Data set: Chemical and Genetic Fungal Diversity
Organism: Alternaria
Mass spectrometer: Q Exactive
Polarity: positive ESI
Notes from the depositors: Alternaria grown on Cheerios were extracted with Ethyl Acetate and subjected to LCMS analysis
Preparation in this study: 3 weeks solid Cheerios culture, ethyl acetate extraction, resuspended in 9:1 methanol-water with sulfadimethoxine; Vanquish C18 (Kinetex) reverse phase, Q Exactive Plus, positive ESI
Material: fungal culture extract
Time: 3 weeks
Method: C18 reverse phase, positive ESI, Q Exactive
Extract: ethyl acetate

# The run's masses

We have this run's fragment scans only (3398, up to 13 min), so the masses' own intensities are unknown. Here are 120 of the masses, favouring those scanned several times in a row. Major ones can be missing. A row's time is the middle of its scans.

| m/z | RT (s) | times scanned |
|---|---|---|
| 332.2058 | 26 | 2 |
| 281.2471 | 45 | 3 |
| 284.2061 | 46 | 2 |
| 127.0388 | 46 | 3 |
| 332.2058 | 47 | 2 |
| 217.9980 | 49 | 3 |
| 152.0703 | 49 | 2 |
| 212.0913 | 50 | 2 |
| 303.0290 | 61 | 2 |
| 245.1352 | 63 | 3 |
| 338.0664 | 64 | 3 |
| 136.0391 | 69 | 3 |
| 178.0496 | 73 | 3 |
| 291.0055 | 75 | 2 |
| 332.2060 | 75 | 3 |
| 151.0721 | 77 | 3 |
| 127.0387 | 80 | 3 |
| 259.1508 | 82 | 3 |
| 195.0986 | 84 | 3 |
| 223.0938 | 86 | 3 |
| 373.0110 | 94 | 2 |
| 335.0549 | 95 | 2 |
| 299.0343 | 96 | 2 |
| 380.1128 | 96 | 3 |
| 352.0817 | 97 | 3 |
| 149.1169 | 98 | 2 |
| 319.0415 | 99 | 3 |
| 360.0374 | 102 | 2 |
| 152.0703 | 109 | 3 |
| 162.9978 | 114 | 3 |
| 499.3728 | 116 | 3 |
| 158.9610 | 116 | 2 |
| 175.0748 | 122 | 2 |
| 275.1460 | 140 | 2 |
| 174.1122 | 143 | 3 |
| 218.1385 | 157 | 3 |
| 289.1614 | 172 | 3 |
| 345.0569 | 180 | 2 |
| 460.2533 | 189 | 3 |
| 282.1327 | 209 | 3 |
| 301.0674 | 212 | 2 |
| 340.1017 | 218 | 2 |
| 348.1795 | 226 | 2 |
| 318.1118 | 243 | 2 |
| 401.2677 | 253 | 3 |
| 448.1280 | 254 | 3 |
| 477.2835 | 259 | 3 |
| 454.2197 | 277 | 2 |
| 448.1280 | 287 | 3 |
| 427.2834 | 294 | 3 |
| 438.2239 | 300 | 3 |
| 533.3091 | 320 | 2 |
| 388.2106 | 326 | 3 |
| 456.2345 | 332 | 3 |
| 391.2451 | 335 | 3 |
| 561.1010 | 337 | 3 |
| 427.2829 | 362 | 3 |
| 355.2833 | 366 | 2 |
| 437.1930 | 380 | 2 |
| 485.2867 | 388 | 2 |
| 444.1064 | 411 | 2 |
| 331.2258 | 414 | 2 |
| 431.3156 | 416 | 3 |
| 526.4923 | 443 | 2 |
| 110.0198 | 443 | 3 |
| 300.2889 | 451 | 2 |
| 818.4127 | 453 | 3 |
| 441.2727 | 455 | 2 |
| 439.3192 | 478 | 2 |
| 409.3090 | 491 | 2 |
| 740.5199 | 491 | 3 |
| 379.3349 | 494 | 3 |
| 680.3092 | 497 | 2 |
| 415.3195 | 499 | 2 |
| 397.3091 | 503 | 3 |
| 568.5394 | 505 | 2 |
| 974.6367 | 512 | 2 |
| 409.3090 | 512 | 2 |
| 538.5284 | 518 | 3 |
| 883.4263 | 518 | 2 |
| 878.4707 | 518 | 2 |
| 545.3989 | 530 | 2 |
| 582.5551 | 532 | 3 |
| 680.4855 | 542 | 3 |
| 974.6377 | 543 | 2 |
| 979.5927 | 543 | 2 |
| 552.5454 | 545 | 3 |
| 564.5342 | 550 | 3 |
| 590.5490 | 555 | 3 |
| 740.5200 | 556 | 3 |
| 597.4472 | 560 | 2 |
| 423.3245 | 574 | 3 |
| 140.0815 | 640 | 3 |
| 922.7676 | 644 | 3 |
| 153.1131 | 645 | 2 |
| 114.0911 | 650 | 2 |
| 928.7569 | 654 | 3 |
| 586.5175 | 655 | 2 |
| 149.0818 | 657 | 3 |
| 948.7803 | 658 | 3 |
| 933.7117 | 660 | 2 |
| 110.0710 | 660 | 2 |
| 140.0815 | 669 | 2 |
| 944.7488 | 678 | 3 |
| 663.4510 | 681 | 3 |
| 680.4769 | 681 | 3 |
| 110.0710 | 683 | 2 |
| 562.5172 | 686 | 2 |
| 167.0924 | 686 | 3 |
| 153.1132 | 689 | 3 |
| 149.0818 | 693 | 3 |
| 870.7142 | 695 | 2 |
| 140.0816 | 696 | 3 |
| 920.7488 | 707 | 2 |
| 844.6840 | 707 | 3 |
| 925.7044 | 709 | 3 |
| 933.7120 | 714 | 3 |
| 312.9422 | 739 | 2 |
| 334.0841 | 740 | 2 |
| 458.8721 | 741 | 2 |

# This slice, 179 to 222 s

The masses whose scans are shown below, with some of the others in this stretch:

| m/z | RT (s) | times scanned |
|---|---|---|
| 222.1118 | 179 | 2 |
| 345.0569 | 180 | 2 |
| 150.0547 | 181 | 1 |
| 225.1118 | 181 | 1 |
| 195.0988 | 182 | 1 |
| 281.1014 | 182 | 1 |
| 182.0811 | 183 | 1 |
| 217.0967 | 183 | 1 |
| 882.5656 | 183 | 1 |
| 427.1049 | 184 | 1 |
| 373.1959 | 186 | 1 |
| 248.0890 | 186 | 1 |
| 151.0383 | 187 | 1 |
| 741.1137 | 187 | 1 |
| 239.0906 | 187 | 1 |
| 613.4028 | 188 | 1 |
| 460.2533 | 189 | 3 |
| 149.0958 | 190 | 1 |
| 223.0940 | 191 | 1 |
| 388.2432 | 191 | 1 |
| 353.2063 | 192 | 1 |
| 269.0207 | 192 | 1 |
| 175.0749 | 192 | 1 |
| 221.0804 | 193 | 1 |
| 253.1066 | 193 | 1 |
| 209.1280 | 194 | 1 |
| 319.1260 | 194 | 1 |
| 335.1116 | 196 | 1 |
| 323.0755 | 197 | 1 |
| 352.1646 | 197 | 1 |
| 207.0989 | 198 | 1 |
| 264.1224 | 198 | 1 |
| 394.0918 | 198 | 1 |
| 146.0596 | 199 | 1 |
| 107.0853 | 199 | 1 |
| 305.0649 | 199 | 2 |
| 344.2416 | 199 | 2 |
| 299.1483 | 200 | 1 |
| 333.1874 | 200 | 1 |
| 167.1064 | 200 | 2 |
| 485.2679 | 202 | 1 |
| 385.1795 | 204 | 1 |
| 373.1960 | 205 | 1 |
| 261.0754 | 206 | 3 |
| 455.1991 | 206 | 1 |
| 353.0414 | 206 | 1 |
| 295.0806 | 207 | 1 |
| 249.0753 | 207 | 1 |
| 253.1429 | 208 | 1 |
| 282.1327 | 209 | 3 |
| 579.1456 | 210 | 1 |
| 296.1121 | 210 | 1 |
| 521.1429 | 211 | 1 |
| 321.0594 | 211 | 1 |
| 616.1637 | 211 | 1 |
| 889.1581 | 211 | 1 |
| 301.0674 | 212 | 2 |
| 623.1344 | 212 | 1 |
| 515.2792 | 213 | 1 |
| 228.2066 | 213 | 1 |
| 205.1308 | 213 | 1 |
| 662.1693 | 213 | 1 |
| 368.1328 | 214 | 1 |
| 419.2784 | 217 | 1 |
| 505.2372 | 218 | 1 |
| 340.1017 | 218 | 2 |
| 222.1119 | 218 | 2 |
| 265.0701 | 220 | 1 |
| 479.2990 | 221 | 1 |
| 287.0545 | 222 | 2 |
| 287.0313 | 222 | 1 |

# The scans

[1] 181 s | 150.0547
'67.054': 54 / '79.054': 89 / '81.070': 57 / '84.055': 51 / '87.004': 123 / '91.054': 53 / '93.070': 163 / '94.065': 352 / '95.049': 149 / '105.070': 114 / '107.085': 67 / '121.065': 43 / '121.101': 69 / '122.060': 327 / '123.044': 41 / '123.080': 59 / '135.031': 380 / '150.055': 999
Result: The ion is C8H8NO2+. Estimated probability 0.99.
Peak assignments: 150.055 = precursor; 135.031 = C7H5NO2+•; 123.044 = C7H7O2+ loss of HCN; 122.060 = C7H8NO+ loss of CO; 95.049 = C6H7O+ loss of C2HNO; 94.065 = C6H8N+ loss of C2O2; 91.054 = C7H7+ loss of CHNO2; 79.054 = C6H7+ loss of C2HNO2; 67.054 = C5H7+ loss of C3HNO2

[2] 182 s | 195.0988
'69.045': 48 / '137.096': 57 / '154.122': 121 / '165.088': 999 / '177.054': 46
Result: The ion is C7H11N6O+. Possibly formed in the source. Estimated probability 0.90.
Peak assignments: 165.088 = C6H9N6+ loss of CH2O; 69.045 = C3H5N2+

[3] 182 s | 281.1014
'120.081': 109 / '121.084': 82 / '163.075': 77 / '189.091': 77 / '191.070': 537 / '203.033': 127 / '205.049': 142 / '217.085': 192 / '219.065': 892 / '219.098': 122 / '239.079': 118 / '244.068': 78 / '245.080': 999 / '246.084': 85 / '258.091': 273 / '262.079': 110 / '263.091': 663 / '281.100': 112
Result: Best formula C14H16O6 as [M+H]+; not identified further.
Peak assignments: 281.100 = precursor; 263.091 = C14H15O5+ loss of H2O; 245.080 = C14H13O4+ loss of 2 H2O; 219.065 = C12H11O4+ loss of C2H6O2; 217.085 = C13H13O3+ loss of CH2O2 + H2O; 205.049 = C11H9O4+ loss of C3H8O2; 203.033 = C11H7O4+; 191.070 = C11H11O3+ loss of C3H6O3; 189.091 = C12H13O2+ loss of C2H4O4; 163.075 = C10H11O2+

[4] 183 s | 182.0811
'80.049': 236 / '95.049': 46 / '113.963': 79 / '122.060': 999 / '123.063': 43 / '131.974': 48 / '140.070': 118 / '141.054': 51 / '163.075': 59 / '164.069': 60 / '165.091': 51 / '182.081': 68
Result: Ion C9H12NO3+, likely [M+H]+ of C9H11NO3; structure open. Estimated probability 0.99.
Peak assignments: 182.081 = precursor; 164.069 = C9H10NO2+ loss of H2O; 141.054 = C7H9O3+ loss of C2H3N; 140.070 = C7H10NO2+ loss of C2H2O; 122.060 = C7H8NO+ loss of C2H4O2; 95.049 = C6H7O+ loss of C3H5NO2; 80.049 = C5H6N+

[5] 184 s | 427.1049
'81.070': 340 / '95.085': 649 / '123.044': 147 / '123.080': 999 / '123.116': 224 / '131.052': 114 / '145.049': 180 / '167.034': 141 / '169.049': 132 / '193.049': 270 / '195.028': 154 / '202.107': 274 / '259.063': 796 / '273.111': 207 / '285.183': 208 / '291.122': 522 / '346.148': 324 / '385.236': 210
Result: Ion C19H23O9S+, likely [M+H]+ of C19H22O9S; structure open. Estimated probability 0.95.
Peak assignments: 291.122 = C16H19O5+; 273.111 = C16H17O4+; 259.063 = C11H15O5S+; 195.028 = C9H7O5+; 193.049 = C10H9O4+; 169.049 = C8H9O4+; 167.034 = C8H7O4+; 145.049 = C6H9O4+; 131.052 = C6H11OS+; 123.116 = C9H15+; 123.080 = C8H11O+; 123.044 = C7H7O2+; 95.085 = C7H11+; 81.070 = C6H9+
Possible structures for C19H22O9S [M+H]+ (probability): CC1CCCC(S(=O)CC(=O)C(=O)O)CC(=O)c2c(O)cc(O)cc2CC(=O)O1 (in silico) (0.07); Cyclosulfoxicurvularin, CC1CCCC2C(C(=O)c3c(O)cc(O)cc3CC(=O)O1)C(O)(C(=O)O)C[S+]2[O-] (0.05); something else (0.88)

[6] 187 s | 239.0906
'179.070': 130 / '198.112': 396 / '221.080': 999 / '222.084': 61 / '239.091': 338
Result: Ion C12H15O5+, likely [M+H]+ of C12H14O5; structure open. Estimated probability 0.99.
Peak assignments: 239.091 = precursor; 221.080 = C12H13O4+ loss of H2O; 179.070 = C10H11O3+ loss of C2H4O2

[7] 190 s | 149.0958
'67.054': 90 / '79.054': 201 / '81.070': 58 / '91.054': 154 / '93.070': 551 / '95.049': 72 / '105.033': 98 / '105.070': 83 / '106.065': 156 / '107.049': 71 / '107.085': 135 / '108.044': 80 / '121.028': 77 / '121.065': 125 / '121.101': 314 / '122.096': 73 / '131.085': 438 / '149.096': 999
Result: The ion is C10H13O+. Estimated probability 1.00.
Peak assignments: 149.096 = precursor; 131.085 = C10H11+ loss of H2O; 121.065 = C8H9O+ loss of C2H4; 107.085 = C8H11+ loss of C2H2O; 107.049 = C7H7O+ loss of C3H6; 105.070 = C8H9+ loss of C2H4O; 105.033 = C7H5O+ loss of C3H8; 95.049 = C6H7O+ loss of C4H6; 93.070 = C7H9+ loss of C3H4O; 91.054 = C7H7+ loss of C3H6O; 81.070 = C6H9+ loss of C4H4O; 79.054 = C6H7+ loss of C4H6O; 67.054 = C5H7+ loss of C5H6O

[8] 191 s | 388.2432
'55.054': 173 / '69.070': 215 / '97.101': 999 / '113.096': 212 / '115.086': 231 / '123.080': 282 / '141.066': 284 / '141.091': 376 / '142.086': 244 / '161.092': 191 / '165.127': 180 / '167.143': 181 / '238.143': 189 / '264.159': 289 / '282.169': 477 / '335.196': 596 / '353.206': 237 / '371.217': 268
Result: Ion C18H34N3O6+, likely [M+NH4]+ of C18H30N2O6; structure open. Estimated probability 0.80.
Peak assignments: 371.217 = C18H31N2O6+ loss of NH3; 353.206 = C18H29N2O5+ loss of H2O + NH3; 335.196 = C18H27N2O4+ loss of 2 H2O + NH3; 282.169 = C15H24NO4+; 264.159 = C15H22NO3+; 238.143 = C13H20NO3+; 167.143 = C11H19O+; 165.127 = C11H17O+; 161.092 = C6H13N2O3+; 142.086 = C7H12NO2+; 141.091 = C8H13O2+; 141.066 = C6H9N2O2+; 123.080 = C8H11O+; 115.086 = C5H11N2O+; 113.096 = C7H13O+; 97.101 = C7H13+; 69.070 = C5H9+; 55.054 = C4H7+

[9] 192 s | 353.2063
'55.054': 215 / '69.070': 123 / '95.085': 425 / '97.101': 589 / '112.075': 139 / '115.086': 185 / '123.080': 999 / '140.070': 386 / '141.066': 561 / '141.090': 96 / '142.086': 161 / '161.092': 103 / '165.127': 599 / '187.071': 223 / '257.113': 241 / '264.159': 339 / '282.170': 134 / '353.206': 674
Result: Elutes with scan 8, and the two masses fit one molecule, C18H30N2O6, as [M+NH4]+ there and [M+H-H2O]+ here. So this ion is probably C18H29N2O5+.
Peak assignments: 353.206 = precursor; 282.170 = C15H24NO4+ loss of C3H5NO; 264.159 = C15H22NO3+ loss of C3H7NO2; 257.113 = C11H17N2O5+ loss of C7H12; 187.071 = C7H11N2O4+; 165.127 = C11H17O+; 161.092 = C6H13N2O3+; 142.086 = C7H12NO2+; 141.090 = C8H13O2+; 141.066 = C6H9N2O2+; 140.070 = C7H10NO2+; 123.080 = C8H11O+; 115.086 = C5H11N2O+; 112.075 = C6H10NO+; 97.101 = C7H13+; 95.085 = C7H11+; 69.070 = C5H9+; 55.054 = C4H7+

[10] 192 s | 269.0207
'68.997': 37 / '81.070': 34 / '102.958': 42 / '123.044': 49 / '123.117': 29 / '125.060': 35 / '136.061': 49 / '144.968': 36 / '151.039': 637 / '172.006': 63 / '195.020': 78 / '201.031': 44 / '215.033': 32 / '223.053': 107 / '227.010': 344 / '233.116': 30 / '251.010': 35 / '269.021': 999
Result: Ion C12H10ClO5+, likely [M+H]+ of C12H9ClO5; structure open. Estimated probability 0.94.
Peak assignments: 269.021 = precursor; 251.010 = C12H8ClO4+ loss of H2O; 227.010 = C10H8ClO4+ loss of C2H2O; 215.033 = C12H7O4+; 195.020 = C10H8ClO2+ loss of C2H2O3; 151.039 = C8H7O3+; 144.968 = C5H2ClO3+; 123.044 = C7H7O2+; 102.958 = C3ClO2+; 68.997 = C3HO2+

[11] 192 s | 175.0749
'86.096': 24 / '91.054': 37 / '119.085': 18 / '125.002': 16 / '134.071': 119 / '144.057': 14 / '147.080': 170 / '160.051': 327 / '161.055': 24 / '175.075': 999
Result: The ion is C11H11O2+. Estimated probability 1.00.
Peak assignments: 175.075 = precursor; 160.051 = C10H8O2+•; 147.080 = C10H11O+ loss of CO; 119.085 = C9H11+ loss of C2O2; 91.054 = C7H7+ loss of C4H4O2
Possible structures for C11H10O2 [M+H]+ (probability): 4-Methoxy-1-naphthol, COc1ccc(O)c2ccccc12 (0.20); 8-Methoxynaphthalene-1-ol, COc1cccc2cccc(O)c12 (0.06); 5-methoxynaphthalen-1-ol, COc1cccc2c(O)cccc12 (0.06); something else (0.68)

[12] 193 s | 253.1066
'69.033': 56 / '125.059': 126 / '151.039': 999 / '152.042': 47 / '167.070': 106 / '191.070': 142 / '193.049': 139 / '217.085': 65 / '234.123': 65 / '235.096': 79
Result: Ion C13H17O5+, likely [M+H]+ of C13H16O5; structure open. Estimated probability 1.00.
Peak assignments: 235.096 = C13H15O4+ loss of H2O; 217.085 = C13H13O3+ loss of 2 H2O; 193.049 = C10H9O4+ loss of C3H8O; 191.070 = C11H11O3+ loss of C2H6O2; 167.070 = C9H11O3+ loss of C4H6O2; 151.039 = C8H7O3+; 125.059 = C7H9O2+; 69.033 = C4H5O+

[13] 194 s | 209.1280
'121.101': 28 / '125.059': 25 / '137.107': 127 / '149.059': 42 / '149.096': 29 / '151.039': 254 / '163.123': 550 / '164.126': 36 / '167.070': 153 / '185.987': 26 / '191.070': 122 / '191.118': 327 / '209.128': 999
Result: The ion is C11H17N2O2+. Estimated probability 0.98.
Peak assignments: 209.128 = precursor; 191.118 = C11H15N2O+ loss of H2O; 163.123 = C10H15N2+ loss of CH2O2; 149.096 = C10H13O+ loss of CH4N2O; 149.059 = C9H9O2+ loss of C2H8N2; 137.107 = C8H13N2+ loss of C3H4O2; 125.059 = C7H9O2+ loss of C4H8N2

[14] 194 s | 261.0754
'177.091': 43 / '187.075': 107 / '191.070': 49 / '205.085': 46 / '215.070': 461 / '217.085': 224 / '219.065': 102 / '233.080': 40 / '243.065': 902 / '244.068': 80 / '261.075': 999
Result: The ion is C14H13O5+. Estimated probability 1.00.
Peak assignments: 261.075 = precursor; 243.065 = C14H11O4+ loss of H2O; 233.080 = C13H13O4+ loss of CO; 219.065 = C12H11O4+ loss of C2H2O; 217.085 = C13H13O3+ loss of CO2; 215.070 = C13H11O3+ loss of CH2O2; 205.085 = C12H13O3+ loss of C2O2; 191.070 = C11H11O3+ loss of C3H2O2; 187.075 = C12H11O2+ loss of C2H2O3; 177.091 = C11H13O2+ loss of C3O3

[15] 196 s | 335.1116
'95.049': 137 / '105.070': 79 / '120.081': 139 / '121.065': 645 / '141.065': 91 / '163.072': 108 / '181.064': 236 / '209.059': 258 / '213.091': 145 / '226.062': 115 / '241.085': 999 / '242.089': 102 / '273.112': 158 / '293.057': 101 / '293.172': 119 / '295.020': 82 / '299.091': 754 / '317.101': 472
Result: Formula C17H18O7 ([M+H]+), rings plus double bonds: 9. No structure assigned.
Peak assignments: 317.101 = C17H17O6+ loss of H2O; 299.091 = C17H15O5+ loss of 2 H2O; 273.112 = C16H17O4+ loss of CH2O3; 241.085 = C15H13O3+ loss of C2H6O4; 226.062 = C14H10O3+•; 213.091 = C14H13O2+; 209.059 = C14H9O2+; 181.064 = C13H9O+; 121.065 = C8H9O+; 105.070 = C8H9+; 95.049 = C6H7O+

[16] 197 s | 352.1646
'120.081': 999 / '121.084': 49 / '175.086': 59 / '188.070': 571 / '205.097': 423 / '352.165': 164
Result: Putatively H-phe-trp-oh (C20H21N3O3, [M+H]+): NC(Cc1ccccc1)C(=O)NC(Cc1c[nH]c2ccccc12)C(=O)O.
Peak assignments: 352.165 = precursor; 205.097 = C11H13N2O2+ (piece *NC(Cc1c[nH]c2ccccc12)C(=O)O); 188.070 = C11H10NO2+ (piece *C(Cc1c[nH]c2ccccc12)C(=O)O); 175.086 = C10H11N2O+; 120.081 = C8H10N+ phenylalanine immonium

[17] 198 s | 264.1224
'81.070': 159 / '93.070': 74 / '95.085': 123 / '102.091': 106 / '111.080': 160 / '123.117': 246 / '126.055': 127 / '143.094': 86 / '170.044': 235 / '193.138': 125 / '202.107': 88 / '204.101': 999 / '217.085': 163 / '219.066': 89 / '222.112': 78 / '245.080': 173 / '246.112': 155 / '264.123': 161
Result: Ion C14H18NO4+, likely [M+H]+ of C14H17NO4; structure open. Estimated probability 0.84.
Peak assignments: 264.123 = precursor; 246.112 = C14H16NO3+ loss of H2O; 222.112 = C12H16NO3+ loss of C2H2O; 219.066 = C12H11O4+ loss of C2H7N; 217.085 = C13H13O3+ loss of CH5NO; 204.101 = C12H14NO2+ loss of C2H4O2; 170.044 = C7H8NO4+ loss of C7H10; 126.055 = C6H8NO2+; 123.117 = C9H15+; 111.080 = C7H11O+; 102.091 = C5H12NO+; 95.085 = C7H11+; 93.070 = C7H9+; 81.070 = C6H9+

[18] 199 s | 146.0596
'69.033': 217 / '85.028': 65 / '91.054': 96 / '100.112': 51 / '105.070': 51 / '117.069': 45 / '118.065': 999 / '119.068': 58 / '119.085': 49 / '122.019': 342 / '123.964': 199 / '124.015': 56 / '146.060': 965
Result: The ion is C9H8NO+. Estimated probability 1.00.
Peak assignments: 146.060 = precursor; 118.065 = C8H8N+ loss of CO; 91.054 = C7H7+ loss of C2HNO; 69.033 = C4H5O+ loss of C5H3N

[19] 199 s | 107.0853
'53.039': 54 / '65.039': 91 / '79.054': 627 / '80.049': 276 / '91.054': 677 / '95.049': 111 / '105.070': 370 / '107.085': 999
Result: The ion is C8H11+. Possibly formed in the source. Estimated probability 1.00.
Peak assignments: 107.085 = precursor; 91.054 = C7H7+ loss of CH4; 79.054 = C6H7+ loss of C2H4; 65.039 = C5H5+ loss of C3H6; 53.039 = C4H5+ loss of C4H6

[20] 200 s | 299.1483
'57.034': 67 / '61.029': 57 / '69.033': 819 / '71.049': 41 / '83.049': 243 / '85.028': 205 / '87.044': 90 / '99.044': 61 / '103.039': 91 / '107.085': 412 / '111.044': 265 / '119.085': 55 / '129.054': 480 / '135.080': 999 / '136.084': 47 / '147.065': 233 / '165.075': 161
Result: Ion C15H23O6+, likely [M+H]+ of C15H22O6; structure open. Estimated probability 0.98.
Peak assignments: 165.075 = C6H13O5+; 147.065 = C6H11O4+; 135.080 = C9H11O+; 129.054 = C6H9O3+; 119.085 = C9H11+; 111.044 = C6H7O2+; 107.085 = C8H11+; 103.039 = C4H7O3+; 99.044 = C5H7O2+; 87.044 = C4H7O2+; 85.028 = C4H5O2+; 83.049 = C5H7O+; 71.049 = C4H7O+; 69.033 = C4H5O+; 61.029 = C2H5O2+; 57.034 = C3H5O+
Possible structures for C15H22O6 [M+H]+ (probability): Cc1ccc(C2OCC(O)C(C(O)C(O)CO)O2)cc1C (0.14); Cc1ccc(C2OC(CO)C(O)C(C(O)CO)O2)cc1C (0.11); Cc1ccc(C2OCC(O)C(C(O)C(O)CO)O2)c(C)c1 (0.05); something else (0.70)

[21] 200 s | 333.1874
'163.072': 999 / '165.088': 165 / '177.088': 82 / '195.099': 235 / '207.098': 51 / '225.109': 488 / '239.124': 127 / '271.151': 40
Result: Ion C12H25N6O5+, likely [M+H]+ of C12H24N6O5; structure open. Estimated probability 0.98.
Peak assignments: 271.151 = C10H19N6O3+ loss of C2H6O2; 239.124 = C9H15N6O2+; 177.088 = C7H9N6+; 165.088 = C6H9N6+; 163.072 = C6H7N6+
Possible structures for C12H24N6O5 [M+H]+ (probability): COCN(COC)c1nc(NCO)nc(N(COC)COC)n1 (0.47); COCNc1nc(N(CO)COC)nc(N(COC)COC)n1 (0.30); something else (0.23)

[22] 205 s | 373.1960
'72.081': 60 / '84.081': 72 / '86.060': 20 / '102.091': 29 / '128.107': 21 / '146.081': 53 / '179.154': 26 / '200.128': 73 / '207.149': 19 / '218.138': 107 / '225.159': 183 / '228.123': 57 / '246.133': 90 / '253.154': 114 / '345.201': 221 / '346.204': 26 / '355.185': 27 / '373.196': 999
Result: Ion C17H29N2O7+, likely [M+H]+ of C17H28N2O7; structure open. Estimated probability 0.84.
Peak assignments: 373.196 = precursor; 355.185 = C17H27N2O6+ loss of H2O; 345.201 = C16H29N2O6+ loss of CO; 253.154 = C13H21N2O3+; 246.133 = C11H20NO5+; 228.123 = C11H18NO4+; 225.159 = C12H21N2O2+; 218.138 = C10H20NO4+; 207.149 = C12H19N2O+; 200.128 = C10H18NO3+; 179.154 = C11H19N2+; 146.081 = C6H12NO3+; 128.107 = C7H14NO+; 102.091 = C5H12NO+; 86.060 = C4H8NO+; 84.081 = C5H10N+; 72.081 = C4H10N+

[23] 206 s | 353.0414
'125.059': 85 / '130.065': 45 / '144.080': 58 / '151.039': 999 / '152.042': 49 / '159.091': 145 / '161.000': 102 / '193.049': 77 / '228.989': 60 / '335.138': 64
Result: Ion C16H14ClO7+, likely [M+H]+ of C16H13ClO7; structure open. Estimated probability 0.93.
Peak assignments: 228.989 = C9H6ClO5+; 193.049 = C10H9O4+; 161.000 = C6H6ClO3+; 151.039 = C8H7O3+; 125.059 = C7H9O2+

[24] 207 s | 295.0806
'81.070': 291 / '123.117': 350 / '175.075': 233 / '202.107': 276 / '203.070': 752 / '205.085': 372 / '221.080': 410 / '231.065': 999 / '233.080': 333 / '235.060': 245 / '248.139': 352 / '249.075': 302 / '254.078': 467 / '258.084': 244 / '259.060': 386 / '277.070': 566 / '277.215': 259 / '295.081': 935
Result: C14H15O7+ fits the precursor's mass; [M+H]+ of C14H14O7. Structure not assigned.
Peak assignments: 295.081 = precursor; 277.070 = C14H13O6+ loss of H2O; 259.060 = C14H11O5+ loss of 2 H2O; 254.078 = C12H14O6+•; 249.075 = C13H13O5+ loss of CH2O2; 235.060 = C12H11O5+ loss of C2H4O2; 233.080 = C13H13O4+ loss of CH2O3; 231.065 = C13H11O4+ loss of CH2O2 + H2O; 221.080 = C12H13O4+ loss of C2H2O3; 205.085 = C12H13O3+ loss of C2H2O4; 203.070 = C12H11O3+ loss of C2H4O4; 175.075 = C11H11O2+; 81.070 = C6H9+

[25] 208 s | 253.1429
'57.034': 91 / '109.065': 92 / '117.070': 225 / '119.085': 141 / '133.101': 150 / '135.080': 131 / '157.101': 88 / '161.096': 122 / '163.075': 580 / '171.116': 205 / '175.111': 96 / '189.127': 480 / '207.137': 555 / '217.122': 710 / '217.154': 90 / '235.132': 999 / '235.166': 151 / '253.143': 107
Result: Ion C14H21O4+, likely [M+H]+ of C14H20O4; structure open. Estimated probability 0.97.
Peak assignments: 253.143 = precursor; 235.132 = C14H19O3+ loss of H2O; 217.122 = C14H17O2+ loss of 2 H2O; 207.137 = C13H19O2+ loss of CH2O2; 189.127 = C13H17O+ loss of CH2O2 + H2O; 175.111 = C12H15O+ loss of C2H6O3; 171.116 = C13H15+; 163.075 = C10H11O2+ loss of C4H10O2; 161.096 = C11H13O+ loss of C3H8O3; 157.101 = C12H13+; 135.080 = C9H11O+; 133.101 = C10H13+; 119.085 = C9H11+; 117.070 = C9H9+; 109.065 = C7H9O+; 57.034 = C3H5O+

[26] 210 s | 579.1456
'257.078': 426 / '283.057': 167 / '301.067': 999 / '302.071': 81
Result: The ion is C28H28NaO12+. Estimated probability 0.97.
Peak assignments: 301.067 = C14H14NaO6+; 283.057 = C14H12NaO5+; 257.078 = C13H14NaO4+

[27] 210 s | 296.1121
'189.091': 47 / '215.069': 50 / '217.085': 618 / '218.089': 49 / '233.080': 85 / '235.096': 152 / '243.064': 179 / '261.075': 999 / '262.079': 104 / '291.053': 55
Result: The ion is C14H18NO6+. Estimated probability 1.00.
Peak assignments: 261.075 = C14H13O5+ loss of H2O + NH3; 243.064 = C14H11O4+ loss of 2 H2O + NH3; 235.096 = C13H15O4+ loss of CH3NO2; 233.080 = C13H13O4+ loss of CH5NO2; 217.085 = C13H13O3+ loss of CH5NO3; 215.069 = C13H11O3+; 189.091 = C12H13O2+

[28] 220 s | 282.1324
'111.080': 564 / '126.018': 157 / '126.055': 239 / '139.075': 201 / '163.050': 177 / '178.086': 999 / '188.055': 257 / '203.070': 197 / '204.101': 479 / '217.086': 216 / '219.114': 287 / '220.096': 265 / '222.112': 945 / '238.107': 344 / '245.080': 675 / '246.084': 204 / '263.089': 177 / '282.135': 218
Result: Probably not a sample metabolite as such: calcium adduct ion, CaC8H24N3O5+. Estimated probability 0.59.

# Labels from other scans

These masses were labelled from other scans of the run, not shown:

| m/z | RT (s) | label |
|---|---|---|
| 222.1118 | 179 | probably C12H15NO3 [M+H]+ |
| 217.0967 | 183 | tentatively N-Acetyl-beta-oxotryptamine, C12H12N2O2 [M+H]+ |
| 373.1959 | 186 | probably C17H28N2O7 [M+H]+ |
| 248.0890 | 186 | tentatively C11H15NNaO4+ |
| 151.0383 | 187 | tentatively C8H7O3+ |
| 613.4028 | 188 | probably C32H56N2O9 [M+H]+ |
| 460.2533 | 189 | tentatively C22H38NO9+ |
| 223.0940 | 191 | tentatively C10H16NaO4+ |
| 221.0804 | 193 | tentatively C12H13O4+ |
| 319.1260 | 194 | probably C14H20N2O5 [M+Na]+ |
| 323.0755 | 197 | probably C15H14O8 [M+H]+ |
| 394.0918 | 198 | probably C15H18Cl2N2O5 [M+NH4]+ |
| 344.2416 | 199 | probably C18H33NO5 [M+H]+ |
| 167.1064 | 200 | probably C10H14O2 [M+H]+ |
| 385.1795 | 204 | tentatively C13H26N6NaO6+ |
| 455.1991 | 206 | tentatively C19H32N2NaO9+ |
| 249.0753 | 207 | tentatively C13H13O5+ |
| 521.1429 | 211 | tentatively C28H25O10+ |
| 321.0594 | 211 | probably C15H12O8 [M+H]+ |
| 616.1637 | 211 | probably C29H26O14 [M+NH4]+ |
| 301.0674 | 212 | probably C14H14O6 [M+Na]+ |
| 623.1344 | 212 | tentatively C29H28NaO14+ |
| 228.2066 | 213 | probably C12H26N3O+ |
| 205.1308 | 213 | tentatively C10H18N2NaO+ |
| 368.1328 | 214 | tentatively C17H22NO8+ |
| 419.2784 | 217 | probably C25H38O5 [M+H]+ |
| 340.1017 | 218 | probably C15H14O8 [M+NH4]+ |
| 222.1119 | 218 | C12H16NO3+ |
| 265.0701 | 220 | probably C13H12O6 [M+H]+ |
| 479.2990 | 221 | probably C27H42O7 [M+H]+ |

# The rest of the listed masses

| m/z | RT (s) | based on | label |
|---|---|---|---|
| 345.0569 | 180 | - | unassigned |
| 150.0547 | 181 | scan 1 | C8H8NO2+ |
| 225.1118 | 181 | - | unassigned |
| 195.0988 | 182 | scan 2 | probably C7H11N6O+ |
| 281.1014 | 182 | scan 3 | probably C14H16O6 [M+H]+ |
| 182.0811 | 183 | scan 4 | probably C9H11NO3 [M+H]+ |
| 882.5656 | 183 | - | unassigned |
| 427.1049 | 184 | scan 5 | probably C19H22O9S [M+H]+ |
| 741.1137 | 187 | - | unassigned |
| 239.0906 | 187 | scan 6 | probably C12H14O5 [M+H]+ |
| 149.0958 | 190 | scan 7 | C10H13O+ |
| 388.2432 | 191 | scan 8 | probably C18H30N2O6 [M+NH4]+ |
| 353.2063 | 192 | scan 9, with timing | probably [M+H-H2O]+ of the molecule that gives 388.2432 (C18H30N2O6) |
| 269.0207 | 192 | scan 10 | probably C12H9ClO5 [M+H]+ |
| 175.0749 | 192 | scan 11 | C11H11O2+ |
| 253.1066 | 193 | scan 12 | probably C13H16O5 [M+H]+ |
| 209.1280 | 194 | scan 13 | C11H17N2O2+ |
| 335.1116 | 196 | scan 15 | probably C17H18O7 [M+H]+ |
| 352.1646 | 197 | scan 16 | putatively H-phe-trp-oh, C20H21N3O3 [M+H]+ |
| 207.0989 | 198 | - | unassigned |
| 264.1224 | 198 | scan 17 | probably C14H17NO4 [M+H]+ |
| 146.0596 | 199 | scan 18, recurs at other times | C9H8NO+ (perhaps background, or a peak's tail) |
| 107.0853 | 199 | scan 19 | C8H11+ |
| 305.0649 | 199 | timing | probably [M+H-H2O]+ of the molecule that gives 323.0755 (C15H14O8) |
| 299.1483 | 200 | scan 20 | probably C15H22O6 [M+H]+ |
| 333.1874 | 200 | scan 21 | probably C12H24N6O5 [M+H]+ |
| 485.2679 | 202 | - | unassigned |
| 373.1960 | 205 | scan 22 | probably C17H28N2O7 [M+H]+ |
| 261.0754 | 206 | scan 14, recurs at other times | C14H13O5+ (perhaps background, or a peak's tail) |
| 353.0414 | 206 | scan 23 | probably C16H13ClO7 [M+H]+ |
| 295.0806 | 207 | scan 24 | probably C14H14O7 [M+H]+ |
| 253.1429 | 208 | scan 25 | probably C14H20O4 [M+H]+ |
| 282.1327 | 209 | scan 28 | probably a calcium adduct ion |
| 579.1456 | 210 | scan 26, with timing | probably [2M+Na]+ of the molecule that gives 301.0674 (C14H14O6) |
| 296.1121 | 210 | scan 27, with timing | probably [M+NH4]+ of the molecule that gives 301.0674 (C14H14O6) |
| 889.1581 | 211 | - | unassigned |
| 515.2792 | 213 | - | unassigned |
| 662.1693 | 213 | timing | probably [2M+NH4]+ of the molecule that gives 340.1017 (C15H14O8) |
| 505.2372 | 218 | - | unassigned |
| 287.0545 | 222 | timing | probably [M+H-2H2O]+ of the molecule that gives 340.1017 (C15H14O8) |
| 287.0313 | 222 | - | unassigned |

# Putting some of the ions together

- At 191 s, 2 masses probably come from one molecule, C18H30N2O6: 388.2432 [M+NH4]+ and 353.2063 [M+H-H2O]+.
- At 197 s, 2 masses probably come from one molecule, C15H14O8: 323.0755 [M+H]+ and 305.0649 [M+H-H2O]+.
- At 212 s, 3 masses probably come from one molecule, C14H14O6: 301.0674 [M+Na]+, 296.1121 [M+NH4]+ and 579.1456 [2M+Na]+.
- At 218 s, 3 masses probably come from one molecule, C15H14O8: 340.1017 [M+NH4]+, 287.0545 [M+H-2H2O]+ and 662.1693 [2M+NH4]+.